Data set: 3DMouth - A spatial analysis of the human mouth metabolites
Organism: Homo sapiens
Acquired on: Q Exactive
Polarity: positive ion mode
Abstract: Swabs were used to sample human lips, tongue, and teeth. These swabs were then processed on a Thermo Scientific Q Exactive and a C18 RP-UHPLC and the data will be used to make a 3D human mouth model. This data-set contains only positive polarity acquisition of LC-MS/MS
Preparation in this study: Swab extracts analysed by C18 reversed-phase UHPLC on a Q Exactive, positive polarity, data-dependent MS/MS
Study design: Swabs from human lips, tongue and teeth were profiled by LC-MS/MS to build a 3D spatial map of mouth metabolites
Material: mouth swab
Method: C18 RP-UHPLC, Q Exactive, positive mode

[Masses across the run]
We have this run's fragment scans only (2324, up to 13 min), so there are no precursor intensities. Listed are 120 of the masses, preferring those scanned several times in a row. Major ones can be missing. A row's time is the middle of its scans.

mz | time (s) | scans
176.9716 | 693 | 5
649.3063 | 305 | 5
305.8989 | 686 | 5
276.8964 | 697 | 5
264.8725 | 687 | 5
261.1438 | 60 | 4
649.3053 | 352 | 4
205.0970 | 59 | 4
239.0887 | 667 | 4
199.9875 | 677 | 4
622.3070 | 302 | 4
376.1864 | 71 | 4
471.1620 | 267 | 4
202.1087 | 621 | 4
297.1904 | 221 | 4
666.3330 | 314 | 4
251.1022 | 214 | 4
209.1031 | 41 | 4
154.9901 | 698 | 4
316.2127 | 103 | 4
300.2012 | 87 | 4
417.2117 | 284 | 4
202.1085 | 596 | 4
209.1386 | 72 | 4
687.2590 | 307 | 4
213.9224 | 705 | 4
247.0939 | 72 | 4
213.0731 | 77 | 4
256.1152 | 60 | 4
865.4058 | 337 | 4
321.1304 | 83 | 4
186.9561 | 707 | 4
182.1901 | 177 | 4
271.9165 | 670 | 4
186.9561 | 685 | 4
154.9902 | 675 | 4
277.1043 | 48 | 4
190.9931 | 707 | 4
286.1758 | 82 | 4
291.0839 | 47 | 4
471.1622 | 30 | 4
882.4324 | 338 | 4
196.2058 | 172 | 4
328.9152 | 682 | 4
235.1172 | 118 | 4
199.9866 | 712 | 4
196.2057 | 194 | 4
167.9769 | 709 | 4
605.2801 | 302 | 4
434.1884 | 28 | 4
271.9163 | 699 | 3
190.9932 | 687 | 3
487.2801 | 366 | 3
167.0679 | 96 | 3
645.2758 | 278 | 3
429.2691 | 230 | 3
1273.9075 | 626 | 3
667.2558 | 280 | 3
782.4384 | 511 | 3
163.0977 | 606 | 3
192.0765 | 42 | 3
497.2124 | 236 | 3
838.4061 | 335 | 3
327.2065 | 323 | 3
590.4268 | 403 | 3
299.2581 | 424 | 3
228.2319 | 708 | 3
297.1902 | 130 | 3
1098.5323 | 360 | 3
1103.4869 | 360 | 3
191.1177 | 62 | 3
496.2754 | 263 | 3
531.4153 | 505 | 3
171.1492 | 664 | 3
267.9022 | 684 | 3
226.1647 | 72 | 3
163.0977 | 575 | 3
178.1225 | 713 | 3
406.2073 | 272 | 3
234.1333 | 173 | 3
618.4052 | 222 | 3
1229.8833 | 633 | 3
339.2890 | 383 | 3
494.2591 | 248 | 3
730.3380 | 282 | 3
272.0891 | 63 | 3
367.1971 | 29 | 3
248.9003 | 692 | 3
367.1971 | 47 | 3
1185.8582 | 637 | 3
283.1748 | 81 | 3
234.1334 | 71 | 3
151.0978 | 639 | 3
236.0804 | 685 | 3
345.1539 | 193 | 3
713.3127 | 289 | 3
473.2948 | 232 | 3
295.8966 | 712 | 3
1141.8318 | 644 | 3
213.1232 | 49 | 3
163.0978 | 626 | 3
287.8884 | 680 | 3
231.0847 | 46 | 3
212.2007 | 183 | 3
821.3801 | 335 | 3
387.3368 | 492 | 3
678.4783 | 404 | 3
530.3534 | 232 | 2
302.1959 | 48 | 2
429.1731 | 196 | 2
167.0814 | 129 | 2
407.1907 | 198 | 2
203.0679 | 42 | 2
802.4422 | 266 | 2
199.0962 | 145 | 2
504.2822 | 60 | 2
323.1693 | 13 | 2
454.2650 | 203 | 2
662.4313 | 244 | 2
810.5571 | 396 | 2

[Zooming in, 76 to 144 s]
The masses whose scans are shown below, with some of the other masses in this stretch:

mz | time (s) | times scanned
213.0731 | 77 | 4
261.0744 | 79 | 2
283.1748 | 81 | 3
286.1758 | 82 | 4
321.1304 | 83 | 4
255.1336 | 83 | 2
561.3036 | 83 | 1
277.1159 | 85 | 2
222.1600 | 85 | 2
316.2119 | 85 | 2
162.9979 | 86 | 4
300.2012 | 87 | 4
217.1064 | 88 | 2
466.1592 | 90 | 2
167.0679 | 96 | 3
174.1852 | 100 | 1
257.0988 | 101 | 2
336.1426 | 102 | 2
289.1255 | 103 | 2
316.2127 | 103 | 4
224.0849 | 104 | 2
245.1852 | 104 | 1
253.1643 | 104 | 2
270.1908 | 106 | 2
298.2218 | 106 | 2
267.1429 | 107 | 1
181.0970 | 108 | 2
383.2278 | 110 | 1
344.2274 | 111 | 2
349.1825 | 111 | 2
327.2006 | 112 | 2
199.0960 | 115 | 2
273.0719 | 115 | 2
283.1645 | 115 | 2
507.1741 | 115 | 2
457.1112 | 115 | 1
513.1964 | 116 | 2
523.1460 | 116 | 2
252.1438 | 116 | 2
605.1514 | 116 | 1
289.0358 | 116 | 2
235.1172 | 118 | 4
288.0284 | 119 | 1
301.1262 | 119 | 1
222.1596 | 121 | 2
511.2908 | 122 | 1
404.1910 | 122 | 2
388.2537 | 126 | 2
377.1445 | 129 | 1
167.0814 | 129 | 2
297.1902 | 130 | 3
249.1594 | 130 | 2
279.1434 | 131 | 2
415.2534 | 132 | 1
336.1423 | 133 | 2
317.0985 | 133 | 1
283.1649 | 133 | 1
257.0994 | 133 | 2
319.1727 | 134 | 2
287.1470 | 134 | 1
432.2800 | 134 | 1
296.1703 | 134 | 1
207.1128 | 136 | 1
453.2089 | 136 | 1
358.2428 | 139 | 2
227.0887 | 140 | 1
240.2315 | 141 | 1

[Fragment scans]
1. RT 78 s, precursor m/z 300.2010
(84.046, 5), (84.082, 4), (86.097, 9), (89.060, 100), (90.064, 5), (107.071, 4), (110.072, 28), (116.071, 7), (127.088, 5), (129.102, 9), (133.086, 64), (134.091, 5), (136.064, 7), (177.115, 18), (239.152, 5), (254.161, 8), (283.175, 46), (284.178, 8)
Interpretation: [M+NH4]+ of C12H26O7, probably Hexaethylene glycol, OCCOCCOCCOCCOCCOCCO.
Candidates for C12H26O7 [M+NH4]+, with the chance of each: 89% Hexaethylene glycol, OCCOCCOCCOCCOCCOCCO; 11% other
Peak assignments: m/z 283.175 C12H27O7+ loss of NH3; m/z 254.161 C10H24NO6+ loss of C2H6O; m/z 133.086 C6H13O3+ from *CCOCCOCCO; m/z 89.060 C4H9O2+ from *CCOCCO

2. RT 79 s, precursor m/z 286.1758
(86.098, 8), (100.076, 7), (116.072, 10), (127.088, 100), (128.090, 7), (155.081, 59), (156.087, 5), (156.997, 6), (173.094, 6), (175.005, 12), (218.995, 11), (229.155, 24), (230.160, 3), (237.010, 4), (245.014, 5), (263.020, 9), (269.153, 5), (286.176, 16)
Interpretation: Ion formula C13H24N3O4+; adduct and structure open. A better scan would help confirm this. Some main peaks are unassigned, so the spectrum may be mixed.

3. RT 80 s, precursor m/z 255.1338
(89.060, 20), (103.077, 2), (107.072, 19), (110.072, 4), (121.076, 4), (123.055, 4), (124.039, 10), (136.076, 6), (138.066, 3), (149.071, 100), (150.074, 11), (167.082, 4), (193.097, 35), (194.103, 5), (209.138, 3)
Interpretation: Tentatively Cc1ccc(NC(=O)OCCOCCO)cc1N or a related isomer (C12H18N2O4, [M+H]+).
Candidates for C12H18N2O4 [M+H]+, with the chance of each: 39% Cc1ccc(NC(=O)OCCOCCO)cc1N; 21% Cc1ccc(N)cc1NC(=O)OCCOCCO; 15% Cc1c(N)cccc1NC(=O)OCCOCCO; 25% other
Peak assignments: m/z 193.097 C10H13N2O2+ loss of C2H6O2; m/z 167.082 C8H11N2O2+ loss of C4H8O2; m/z 149.071 C8H9N2O+ loss of C4H10O3; m/z 136.076 C8H10NO+ loss of C4H9NO3; m/z 124.039 C6H6NO2+ loss of C6H13NO2; m/z 121.076 C7H9N2+ loss of C5H10O4; m/z 89.060 C4H9O2+ loss of C8H10N2O2

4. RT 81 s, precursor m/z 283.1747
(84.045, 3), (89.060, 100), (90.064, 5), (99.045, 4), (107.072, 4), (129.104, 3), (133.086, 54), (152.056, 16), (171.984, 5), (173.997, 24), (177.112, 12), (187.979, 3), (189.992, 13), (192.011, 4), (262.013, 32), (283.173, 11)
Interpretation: [M+H]+ of C12H26O7; best candidate, uncertain: Hexaethylene glycol, OCCOCCOCCOCCOCCOCCO.
Candidates for C12H26O7 [M+H]+, with the chance of each: 68% Hexaethylene glycol, OCCOCCOCCOCCOCCOCCO; 32% other
Peak assignments: m/z 283.173 C12H27O7+ precursor; m/z 177.112 C8H17O4+ loss of C4H10O3; m/z 133.086 C6H13O3+ loss of C6H14O4; m/z 89.060 C4H9O2+ loss of C8H18O5

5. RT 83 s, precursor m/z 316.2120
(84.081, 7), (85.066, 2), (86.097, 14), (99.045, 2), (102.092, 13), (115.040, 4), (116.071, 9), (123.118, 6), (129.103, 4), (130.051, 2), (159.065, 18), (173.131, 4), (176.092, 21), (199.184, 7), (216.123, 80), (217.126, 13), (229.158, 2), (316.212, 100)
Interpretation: [M+H]+ of C16H29NO5; best candidate, uncertain: COC(=O)CCC(=O)OCCN1C(C)(C)CC(O)CC1(C)C.
Candidates for C16H29NO5 [M+H]+, with the chance of each: 62% COC(=O)CCC(=O)OCCN1C(C)(C)CC(O)CC1(C)C; 6% C=C(CC(=O)OC)OOCCN1C(C)(C)CC(O)CC1(C)C; 3% COC(=O)CCC(=O)OCCN1C(C)(C)CCC(O)C1(C)C; 29% other
Peak assignments: m/z 316.212 C16H30NO5+ precursor; m/z 216.123 C10H18NO4+ loss of C6H12O; m/z 176.092 C7H14NO4+ loss of C9H16O; m/z 159.065 C7H11O4+ loss of C9H19NO; m/z 116.071 C5H10NO2+; m/z 115.040 C5H7O3+; m/z 102.092 C5H12NO+; m/z 86.097 C5H12N+; m/z 84.081 C5H10N+

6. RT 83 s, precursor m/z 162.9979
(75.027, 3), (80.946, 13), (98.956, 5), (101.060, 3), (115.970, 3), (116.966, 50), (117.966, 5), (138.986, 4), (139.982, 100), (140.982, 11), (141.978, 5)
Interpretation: Reads as inorganic or metal-containing ion.

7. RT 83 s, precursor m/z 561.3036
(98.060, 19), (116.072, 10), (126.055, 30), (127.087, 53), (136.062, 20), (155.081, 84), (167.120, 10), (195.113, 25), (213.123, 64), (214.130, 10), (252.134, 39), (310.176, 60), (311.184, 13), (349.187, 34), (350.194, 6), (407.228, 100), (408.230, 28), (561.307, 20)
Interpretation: Ion C27H41N6O7+, likely [M+H]+ of C27H40N6O7; structure open.
Candidates for C27H40N6O7 [M+H]+, with the chance of each: 47% NCC(=O)N1CCCC1C(=O)N1CCCC1C(=O)N1CCCC1C(=O)N1CCCC1C(=O)N1CCCC1C(=O)O; 6% O=C(NCC(=O)N1CCCC1C(=O)N1CCCC1C(=O)N1CCCC1C(=O)N1CCCC1C(=O)O)C1CCCN1 (in silico); 47% other
Peak assignments: m/z 561.307 C27H41N6O7+ precursor; m/z 407.228 C20H31N4O5+ loss of C7H10N2O2; m/z 350.194 C14H28N3O7+; m/z 349.187 C17H25N4O4+; m/z 311.184 C13H23N6O3+; m/z 310.176 C15H24N3O4+; m/z 252.134 C12H18N3O3+; m/z 213.123 C10H17N2O3+; m/z 195.113 C10H15N2O2+; m/z 136.062 C5H6N5+; m/z 127.087 C6H11N2O+; m/z 126.055 C6H8NO2+; m/z 98.060 C5H8NO+

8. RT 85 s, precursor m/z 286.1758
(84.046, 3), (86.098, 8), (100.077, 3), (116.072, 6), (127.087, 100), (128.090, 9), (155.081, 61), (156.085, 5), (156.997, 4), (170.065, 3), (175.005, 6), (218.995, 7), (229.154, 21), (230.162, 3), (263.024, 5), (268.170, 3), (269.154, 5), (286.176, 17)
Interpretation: Ion C13H24N3O4+, likely [M+H]+ of C13H23N3O4; structure open. A better scan would help confirm this.
Candidates for C13H23N3O4 [M+H]+, with the chance of each: 14% Gly-Pro-Ile, CCC(C)C(NC(=O)C1CCCN1C(=O)CN)C(=O)O; 12% Gly-Pro-Leu, CC(C)CC(NC(=O)C1CCCN1C(=O)CN)C(=O)O; 74% other
Peak assignments: m/z 286.176 C13H24N3O4+ precursor; m/z 229.154 C11H21N2O3+ loss of C2H3NO; m/z 127.087 C6H11N2O+ loss of C7H13NO3

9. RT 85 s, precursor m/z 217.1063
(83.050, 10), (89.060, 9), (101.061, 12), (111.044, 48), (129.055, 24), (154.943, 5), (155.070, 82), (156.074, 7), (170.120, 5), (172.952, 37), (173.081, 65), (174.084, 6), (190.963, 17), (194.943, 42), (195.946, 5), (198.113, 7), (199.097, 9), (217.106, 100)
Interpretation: Neutral losses: H2O to 199.097. Candidate ion formulas, none certain: C10H17O5+, score 0.89. The first would be C10H16O5 as [M+H]+. If C10H17O5+: assigned product ions: 199.097 C10H15O4+, 173.081 C8H13O4+, 129.055 C6H9O3+, 111.044 C6H7O2+, 89.060 C4H9O2+, 83.050 C5H7O+. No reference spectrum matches.

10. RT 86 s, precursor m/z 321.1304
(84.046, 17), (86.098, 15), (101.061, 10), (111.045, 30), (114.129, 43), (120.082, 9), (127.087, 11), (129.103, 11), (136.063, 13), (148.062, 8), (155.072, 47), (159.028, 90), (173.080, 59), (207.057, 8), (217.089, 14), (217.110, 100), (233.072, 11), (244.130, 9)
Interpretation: Comes out with scan 1, and the two masses fit one molecule, C12H26O7, as [M+NH4]+ there and [M+K]+ here. Going by this scan only: Fragments with one fitting formula: 148.062 C6H6N5+, 127.087 C6H11N2O+. No formula scored well. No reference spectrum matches.

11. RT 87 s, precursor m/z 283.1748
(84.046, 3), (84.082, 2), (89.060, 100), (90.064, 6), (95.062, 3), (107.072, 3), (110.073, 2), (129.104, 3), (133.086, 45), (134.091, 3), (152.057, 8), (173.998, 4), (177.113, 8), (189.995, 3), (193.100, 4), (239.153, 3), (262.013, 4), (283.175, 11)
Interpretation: [M+H]+ of C12H26O7, probably Hexaethylene glycol, OCCOCCOCCOCCOCCOCCO. Likely class: Organooxygen compounds.
Candidates for C12H26O7 [M+H]+, with the chance of each: 85% Hexaethylene glycol, OCCOCCOCCOCCOCCOCCO; 15% other
Peak assignments: m/z 283.175 C12H27O7+ precursor; m/z 177.113 C8H17O4+ from *CCOCCOCCOCCO; m/z 133.086 C6H13O3+ from *CCOCCOCCO; m/z 89.060 C4H9O2+ from *CCOCCO

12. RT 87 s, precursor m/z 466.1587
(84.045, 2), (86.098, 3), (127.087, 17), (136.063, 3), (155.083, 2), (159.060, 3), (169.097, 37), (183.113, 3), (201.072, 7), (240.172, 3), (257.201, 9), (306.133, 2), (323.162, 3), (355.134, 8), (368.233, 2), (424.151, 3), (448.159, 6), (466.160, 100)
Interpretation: Fragments with one fitting formula: 127.087 C6H11N2O+, 84.045 C4H6NO+. No formula scored well. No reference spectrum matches.

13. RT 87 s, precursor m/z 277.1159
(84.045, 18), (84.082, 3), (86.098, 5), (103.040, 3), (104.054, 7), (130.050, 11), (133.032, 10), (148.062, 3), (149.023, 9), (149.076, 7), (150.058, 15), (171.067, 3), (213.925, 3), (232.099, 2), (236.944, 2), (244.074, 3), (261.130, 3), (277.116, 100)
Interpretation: Comes out with scan 3, and together they fit one molecule, C12H18N2O4, as [M+H]+ there and [M+Na]+ here. So this ion is probably C12H18N2NaO4+.

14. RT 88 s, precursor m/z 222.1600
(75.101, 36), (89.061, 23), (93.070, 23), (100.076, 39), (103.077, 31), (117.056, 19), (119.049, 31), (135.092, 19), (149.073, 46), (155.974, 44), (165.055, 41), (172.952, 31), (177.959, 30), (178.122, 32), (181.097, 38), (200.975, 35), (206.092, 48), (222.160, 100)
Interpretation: Ion C12H20N3O+, likely [M+H]+ of C12H19N3O; structure open. Some main peaks are unassigned, so the spectrum may be mixed.

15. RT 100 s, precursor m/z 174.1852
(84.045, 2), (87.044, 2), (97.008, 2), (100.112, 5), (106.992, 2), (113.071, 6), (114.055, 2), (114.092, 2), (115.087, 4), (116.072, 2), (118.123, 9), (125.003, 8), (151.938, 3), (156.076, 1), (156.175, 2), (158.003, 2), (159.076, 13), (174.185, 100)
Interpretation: Ion C10H24NO+, likely [M+H]+ of C10H23NO; structure open.

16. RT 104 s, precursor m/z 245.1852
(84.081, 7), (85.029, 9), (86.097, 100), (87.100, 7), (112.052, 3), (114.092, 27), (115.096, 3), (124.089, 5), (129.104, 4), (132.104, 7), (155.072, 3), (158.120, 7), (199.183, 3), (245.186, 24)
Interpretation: Tentatively Leucylleucine, CC(C)CC(N)C(=O)NC(CC(C)C)C(=O)O or a related isomer (C12H24N2O3, [M+H]+).
Peak assignments: m/z 245.186 C12H25N2O3+ precursor; m/z 114.092 C6H12NO+ loss of C6H13NO2; m/z 86.097 C5H12N+ loss of C7H13NO3; m/z 85.029 C4H5O2+ loss of C8H20N2O; m/z 84.081 C5H10N+ loss of C7H15NO3

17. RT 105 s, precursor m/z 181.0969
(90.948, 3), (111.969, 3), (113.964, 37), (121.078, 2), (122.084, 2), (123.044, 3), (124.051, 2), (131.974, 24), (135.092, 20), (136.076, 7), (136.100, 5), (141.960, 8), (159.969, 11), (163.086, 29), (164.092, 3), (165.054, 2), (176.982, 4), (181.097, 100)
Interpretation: Tentative composition C9H13N2O2+. The call may need more than this one scan.

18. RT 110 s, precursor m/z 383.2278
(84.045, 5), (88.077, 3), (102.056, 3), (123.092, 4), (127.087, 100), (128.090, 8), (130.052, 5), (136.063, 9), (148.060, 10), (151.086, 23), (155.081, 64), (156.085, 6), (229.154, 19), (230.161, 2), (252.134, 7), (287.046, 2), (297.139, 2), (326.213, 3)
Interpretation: Ion C18H31N4O5+, likely [M+H]+ of C18H30N4O5; structure open. Likely class: Polypeptides.
Candidates for C18H30N4O5 [M+H]+, with the chance of each: 8% CC(C)CC(NC(=O)C1CCCN1C(=O)C1CCCN1C(=O)CN)C(=O)O (in silico); 8% CCC(C)C(NC(=O)C1CCCN1C(=O)C1CCCN1C(=O)CN)C(=O)O (in silico); 84% other
Peak assignments: m/z 252.134 C12H18N3O3+ loss of C6H13NO2; m/z 229.154 C11H21N2O3+ loss of C7H10N2O2; m/z 151.086 C8H11N2O+; m/z 148.060 C5H10NO4+; m/z 127.087 C6H11N2O+; m/z 84.045 C4H6NO+

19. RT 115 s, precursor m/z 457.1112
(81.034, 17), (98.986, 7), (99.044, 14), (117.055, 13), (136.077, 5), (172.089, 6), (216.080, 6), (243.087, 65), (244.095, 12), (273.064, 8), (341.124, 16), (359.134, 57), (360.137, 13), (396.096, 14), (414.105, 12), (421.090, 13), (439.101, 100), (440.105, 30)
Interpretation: C17H21N4O9P, [M+H]+: flavin mononucleotide or an isomer (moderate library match). Cc1cc2nc3c(=O)[nH]c(=O)nc-3n(CC(O)C(O)C(O)COP(=O)(O)O)c2cc1C.
Peak assignments: m/z 439.101 C17H20N4O8P+ loss of H2O; m/z 414.105 C16H21N3O8P+ loss of HNCO; m/z 396.096 C16H19N3O7P+ loss of CH3NO2; m/z 359.134 C17H19N4O5+ loss of H3PO4; m/z 216.080 C9H15NO3P+; m/z 117.055 C5H9O3+; m/z 99.044 C5H7O2+; m/z 81.034 C5H5O+

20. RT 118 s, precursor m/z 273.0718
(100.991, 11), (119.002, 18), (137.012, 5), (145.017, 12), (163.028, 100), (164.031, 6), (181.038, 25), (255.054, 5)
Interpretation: Probably not a sample metabolite as such: calcium adduct ion, CaC6H19NO8+.

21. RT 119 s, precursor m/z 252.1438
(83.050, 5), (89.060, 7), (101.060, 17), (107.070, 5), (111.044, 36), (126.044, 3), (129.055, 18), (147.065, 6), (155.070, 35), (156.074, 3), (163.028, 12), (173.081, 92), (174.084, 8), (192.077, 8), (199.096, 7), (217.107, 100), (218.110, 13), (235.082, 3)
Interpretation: Ion formula C10H22NO6+; adduct and structure open.
Peak assignments: m/z 217.107 C10H17O5+ loss of H2O + NH3; m/z 199.096 C10H15O4+ loss of 2 H2O + NH3; m/z 173.081 C8H13O4+; m/z 147.065 C6H11O4+ loss of C4H11NO2; m/z 129.055 C6H9O3+; m/z 111.044 C6H7O2+; m/z 107.070 C4H11O3+ loss of C6H11NO3; m/z 101.060 C5H9O2+ loss of C5H13NO4; m/z 89.060 C4H9O2+ loss of C6H13NO4; m/z 83.050 C5H7O+

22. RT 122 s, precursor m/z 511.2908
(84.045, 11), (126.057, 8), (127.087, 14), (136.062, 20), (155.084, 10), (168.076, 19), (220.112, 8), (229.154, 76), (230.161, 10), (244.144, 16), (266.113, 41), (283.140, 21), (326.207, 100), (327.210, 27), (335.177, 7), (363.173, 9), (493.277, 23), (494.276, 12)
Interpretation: Fragments with one fitting formula: 168.076 C7H10N3O2+, 136.062 C5H6N5+, 127.087 C6H11N2O+, 84.045 C4H6NO+. Often a marker: 136.062 (protonated adenine); isomers are possible. No formula scored well. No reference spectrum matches.

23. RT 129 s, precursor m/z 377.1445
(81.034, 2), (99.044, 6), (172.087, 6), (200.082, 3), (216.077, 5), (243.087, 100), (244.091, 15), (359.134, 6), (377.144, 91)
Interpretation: Putatively Riboflavin (C17H20N4O6, [M+H]+): Cc1cc2nc3c(=O)[nH]c(=O)nc-3n(CC(O)C(O)C(O)CO)c2cc1C.
Peak assignments: m/z 377.144 C17H21N4O6+ precursor; m/z 359.134 C17H19N4O5+ loss of H2O; m/z 216.077 C11H10N3O2+ loss of C6H11NO4; m/z 200.082 C11H10N3O+ loss of C6H11NO5; m/z 172.087 C10H10N3+; m/z 99.044 C5H7O2+; m/z 81.034 C5H5O+

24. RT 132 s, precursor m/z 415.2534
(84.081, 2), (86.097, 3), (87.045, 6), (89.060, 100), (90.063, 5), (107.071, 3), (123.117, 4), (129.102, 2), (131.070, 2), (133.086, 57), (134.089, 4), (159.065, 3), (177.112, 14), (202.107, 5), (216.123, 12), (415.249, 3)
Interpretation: [M+H]+ of C18H38O10. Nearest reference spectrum Nonaethylene glycol, OCCOCCOCCOCCOCCOCCOCCOCCOCCO; the fit is partial, so an isomer is as likely.
Peak assignments: m/z 177.112 C8H17O4+; m/z 133.086 C6H13O3+; m/z 131.070 C6H11O3+; m/z 107.071 C4H11O3+; m/z 89.060 C4H9O2+; m/z 87.045 C4H7O2+

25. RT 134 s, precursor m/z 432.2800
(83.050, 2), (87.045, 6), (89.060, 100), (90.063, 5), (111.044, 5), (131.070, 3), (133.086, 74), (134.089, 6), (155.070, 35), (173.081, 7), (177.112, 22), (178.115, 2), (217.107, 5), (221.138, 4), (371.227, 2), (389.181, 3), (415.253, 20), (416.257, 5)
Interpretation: Appears at about the same time as scan 24, and the two masses fit one molecule, C18H38O10, as [M+H]+ there and [M+NH4]+ here. [M+NH4]+ of C18H38O10, probably Nonaethylene glycol, OCCOCCOCCOCCOCCOCCOCCOCCOCCO.
Candidates for C18H38O10 [M+NH4]+, with the chance of each: 85% Nonaethylene glycol, OCCOCCOCCOCCOCCOCCOCCOCCOCCO; 15% other
Peak assignments: m/z 415.253 C18H39O10+ loss of NH3; m/z 217.107 C10H17O5+; m/z 177.112 C8H17O4+ from *CCOCCOCCOCCO; m/z 173.081 C8H13O4+; m/z 133.086 C6H13O3+ from *CCOCCOCCO; m/z 111.044 C6H7O2+; m/z 89.060 C4H9O2+ from *CCOCCO; m/z 87.045 C4H7O2+

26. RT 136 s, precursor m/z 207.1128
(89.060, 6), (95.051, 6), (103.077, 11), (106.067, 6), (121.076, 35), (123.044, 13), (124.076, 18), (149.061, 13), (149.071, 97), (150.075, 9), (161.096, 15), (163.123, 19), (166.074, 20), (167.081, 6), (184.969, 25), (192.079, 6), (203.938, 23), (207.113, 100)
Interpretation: Ion formula C11H15N2O2+; adduct and structure open.
Peak assignments: m/z 207.113 C11H15N2O2+ precursor; m/z 167.081 C8H11N2O2+ loss of C3H4; m/z 166.074 C8H10N2O2+•; m/z 163.123 C10H15N2+ loss of CO2; m/z 149.071 C8H9N2O+ loss of C3H6O; m/z 149.061 C9H9O2+ loss of C2H6N2; m/z 124.076 C7H10NO+ loss of C4H5NO; m/z 123.044 C7H7O2+ loss of C4H8N2; m/z 121.076 C7H9N2+ loss of C4H6O2

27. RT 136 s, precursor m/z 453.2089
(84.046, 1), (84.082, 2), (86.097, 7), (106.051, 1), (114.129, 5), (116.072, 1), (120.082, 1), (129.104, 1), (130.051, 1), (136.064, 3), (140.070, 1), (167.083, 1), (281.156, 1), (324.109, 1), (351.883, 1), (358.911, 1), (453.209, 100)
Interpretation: Elutes with scan 25, and together they fit one molecule, C18H38O10, as [M+NH4]+ there and [M+K]+ here. Going by this scan only: Neutral losses: C12H20O10 to 129.104. Fragments with one fitting formula: 86.097 C5H12N+. Often a marker: 86.097 (leucine or isoleucine immonium); isomers are possible. No formula scored well. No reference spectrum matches.

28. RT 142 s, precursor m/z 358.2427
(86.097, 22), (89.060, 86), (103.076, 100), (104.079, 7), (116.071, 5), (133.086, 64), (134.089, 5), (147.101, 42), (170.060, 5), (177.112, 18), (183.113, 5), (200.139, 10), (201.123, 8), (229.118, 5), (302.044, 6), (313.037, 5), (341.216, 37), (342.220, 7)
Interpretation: Ion formula C15H36NO8+; adduct and structure open.
Peak assignments: m/z 341.216 C15H33O8+ loss of NH3; m/z 177.112 C8H17O4+; m/z 147.101 C7H15O3+; m/z 133.086 C6H13O3+; m/z 103.076 C5H11O2+; m/z 89.060 C4H9O2+

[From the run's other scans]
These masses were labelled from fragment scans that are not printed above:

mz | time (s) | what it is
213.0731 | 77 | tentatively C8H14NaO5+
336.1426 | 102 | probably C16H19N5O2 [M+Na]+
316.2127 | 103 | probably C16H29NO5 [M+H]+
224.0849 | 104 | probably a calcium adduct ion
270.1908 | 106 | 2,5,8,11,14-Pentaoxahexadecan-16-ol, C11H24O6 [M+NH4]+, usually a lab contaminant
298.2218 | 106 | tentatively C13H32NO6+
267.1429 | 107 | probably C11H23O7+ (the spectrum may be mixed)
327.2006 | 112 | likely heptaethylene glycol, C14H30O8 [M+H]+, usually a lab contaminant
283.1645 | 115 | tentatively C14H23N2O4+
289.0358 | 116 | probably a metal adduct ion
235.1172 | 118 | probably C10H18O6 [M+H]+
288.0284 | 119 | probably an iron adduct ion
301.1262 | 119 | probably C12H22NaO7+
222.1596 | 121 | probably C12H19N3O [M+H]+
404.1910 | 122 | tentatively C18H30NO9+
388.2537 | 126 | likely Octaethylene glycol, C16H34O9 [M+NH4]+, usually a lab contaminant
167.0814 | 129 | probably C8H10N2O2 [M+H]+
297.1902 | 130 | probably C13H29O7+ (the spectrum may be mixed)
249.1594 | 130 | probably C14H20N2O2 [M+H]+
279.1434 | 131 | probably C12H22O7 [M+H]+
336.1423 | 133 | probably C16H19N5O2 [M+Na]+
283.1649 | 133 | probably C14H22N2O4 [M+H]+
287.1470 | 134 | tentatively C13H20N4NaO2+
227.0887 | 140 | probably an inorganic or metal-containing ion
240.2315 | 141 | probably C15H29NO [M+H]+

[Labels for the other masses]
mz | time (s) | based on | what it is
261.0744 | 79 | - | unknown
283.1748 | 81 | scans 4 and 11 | likely Hexaethylene glycol, C12H26O7 [M+H]+, usually a lab contaminant
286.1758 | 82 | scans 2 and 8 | probably C13H23N3O4 [M+H]+
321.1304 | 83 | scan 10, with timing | probably [M+K]+ of the molecule that gives 283.1748 (likely Hexaethylene glycol), usually a lab contaminant
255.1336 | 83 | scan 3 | tentatively Cc1ccc(NC(=O)OCCOCCO)cc1N or an isomer, C12H18N2O4 [M+H]+
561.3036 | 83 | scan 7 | probably C27H40N6O7 [M+H]+
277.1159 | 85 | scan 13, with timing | probably [M+Na]+ of the molecule that gives 255.1336 (tentatively Cc1ccc(NC(=O)OCCOCCO)cc1N or an isomer)
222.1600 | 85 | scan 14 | probably C12H19N3O [M+H]+ (the spectrum may be mixed)
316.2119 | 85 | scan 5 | tentatively COC(=O)CCC(=O)OCCN1C(C)(C)CC(O)CC1(C)C, C16H29NO5 [M+H]+, usually a lab contaminant
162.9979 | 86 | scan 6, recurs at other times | probably an inorganic or metal-containing ion (perhaps background, or a peak's tail)
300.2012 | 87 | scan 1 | likely Hexaethylene glycol, C12H26O7 [M+NH4]+, usually a lab contaminant
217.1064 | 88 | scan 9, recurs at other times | unknown (perhaps background, or a peak's tail)
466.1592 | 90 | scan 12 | unknown
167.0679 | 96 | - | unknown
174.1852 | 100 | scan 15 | probably C10H23NO [M+H]+
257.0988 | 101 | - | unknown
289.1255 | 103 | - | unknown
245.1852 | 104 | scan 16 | tentatively Leucylleucine or an isomer, C12H24N2O3 [M+H]+
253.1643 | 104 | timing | probably [M+H]+ of the molecule that gives 270.1908 (2,5,8,11,14-Pentaoxahexadecan-16-ol), usually a lab contaminant
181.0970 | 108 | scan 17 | tentatively C9H13N2O2+
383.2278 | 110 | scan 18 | probably C18H30N4O5 [M+H]+
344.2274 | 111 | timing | probably [M+NH4]+ of the molecule that gives 327.2006 (likely heptaethylene glycol), usually a lab contaminant
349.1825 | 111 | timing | probably [M+Na]+ of the molecule that gives 327.2006 (likely heptaethylene glycol), usually a lab contaminant
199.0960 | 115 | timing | probably [M+H-2H2O]+ of the molecule that gives 235.1172 (C10H18O6)
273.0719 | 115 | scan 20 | probably a calcium adduct ion
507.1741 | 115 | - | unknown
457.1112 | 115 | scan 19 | tentatively flavin mononucleotide or an isomer, C17H21N4O9P [M+H]+
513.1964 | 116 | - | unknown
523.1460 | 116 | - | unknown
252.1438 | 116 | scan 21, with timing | probably [M+NH4]+ of the molecule that gives 235.1172 (C10H18O6)
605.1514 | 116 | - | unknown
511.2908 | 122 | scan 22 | unknown
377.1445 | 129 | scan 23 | putatively Riboflavin, C17H20N4O6 [M+H]+
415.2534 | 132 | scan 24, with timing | probably [M+H]+ of the molecule that gives 432.2800 (likely Nonaethylene glycol), usually a lab contaminant
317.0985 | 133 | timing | probably [M+K]+ of the molecule that gives 279.1434 (C12H22O7)
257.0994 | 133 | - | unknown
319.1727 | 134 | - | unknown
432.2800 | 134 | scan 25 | likely Nonaethylene glycol, C18H38O10 [M+NH4]+, usually a lab contaminant
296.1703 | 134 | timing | probably [M+NH4]+ of the molecule that gives 279.1434 (C12H22O7)
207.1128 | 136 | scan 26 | C11H15N2O2+
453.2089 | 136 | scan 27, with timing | probably [M+K]+ of the molecule that gives 432.2800 (likely Nonaethylene glycol), usually a lab contaminant
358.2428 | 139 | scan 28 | C15H36NO8+, in a PEG-type series, so probably a contaminant

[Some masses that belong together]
- At 81 s, 2 masses probably come from one molecule, likely Hexaethylene glycol (C12H26O7), usually a lab contaminant: 283.1748 [M+H]+ and 321.1304 [M+K]+.
- At 83 s, 2 masses probably come from one molecule, tentatively Cc1ccc(NC(=O)OCCOCCO)cc1N or an isomer (C12H18N2O4): 255.1336 [M+H]+ and 277.1159 [M+Na]+.
- At 106 s, 2 masses probably come from one molecule, 2,5,8,11,14-Pentaoxahexadecan-16-ol (C11H24O6), usually a lab contaminant: 270.1908 [M+NH4]+ and 253.1643 [M+H]+.
- At 112 s, 3 masses probably come from one molecule, likely heptaethylene glycol (C14H30O8), usually a lab contaminant: 327.2006 [M+H]+, 349.1825 [M+Na]+ and 344.2274 [M+NH4]+.
- At 118 s, 3 masses probably come from one molecule, C10H18O6: 235.1172 [M+H]+, 252.1438 [M+NH4]+ and 199.0960 [M+H-2H2O]+.
- At 131 s, 3 masses probably come from one molecule, C12H22O7: 279.1434 [M+H]+, 296.1703 [M+NH4]+ and 317.0985 [M+K]+.
- At 134 s, 3 masses probably come from one molecule, likely Nonaethylene glycol (C18H38O10), usually a lab contaminant: 432.2800 [M+NH4]+, 415.2534 [M+H]+ and 453.2089 [M+K]+.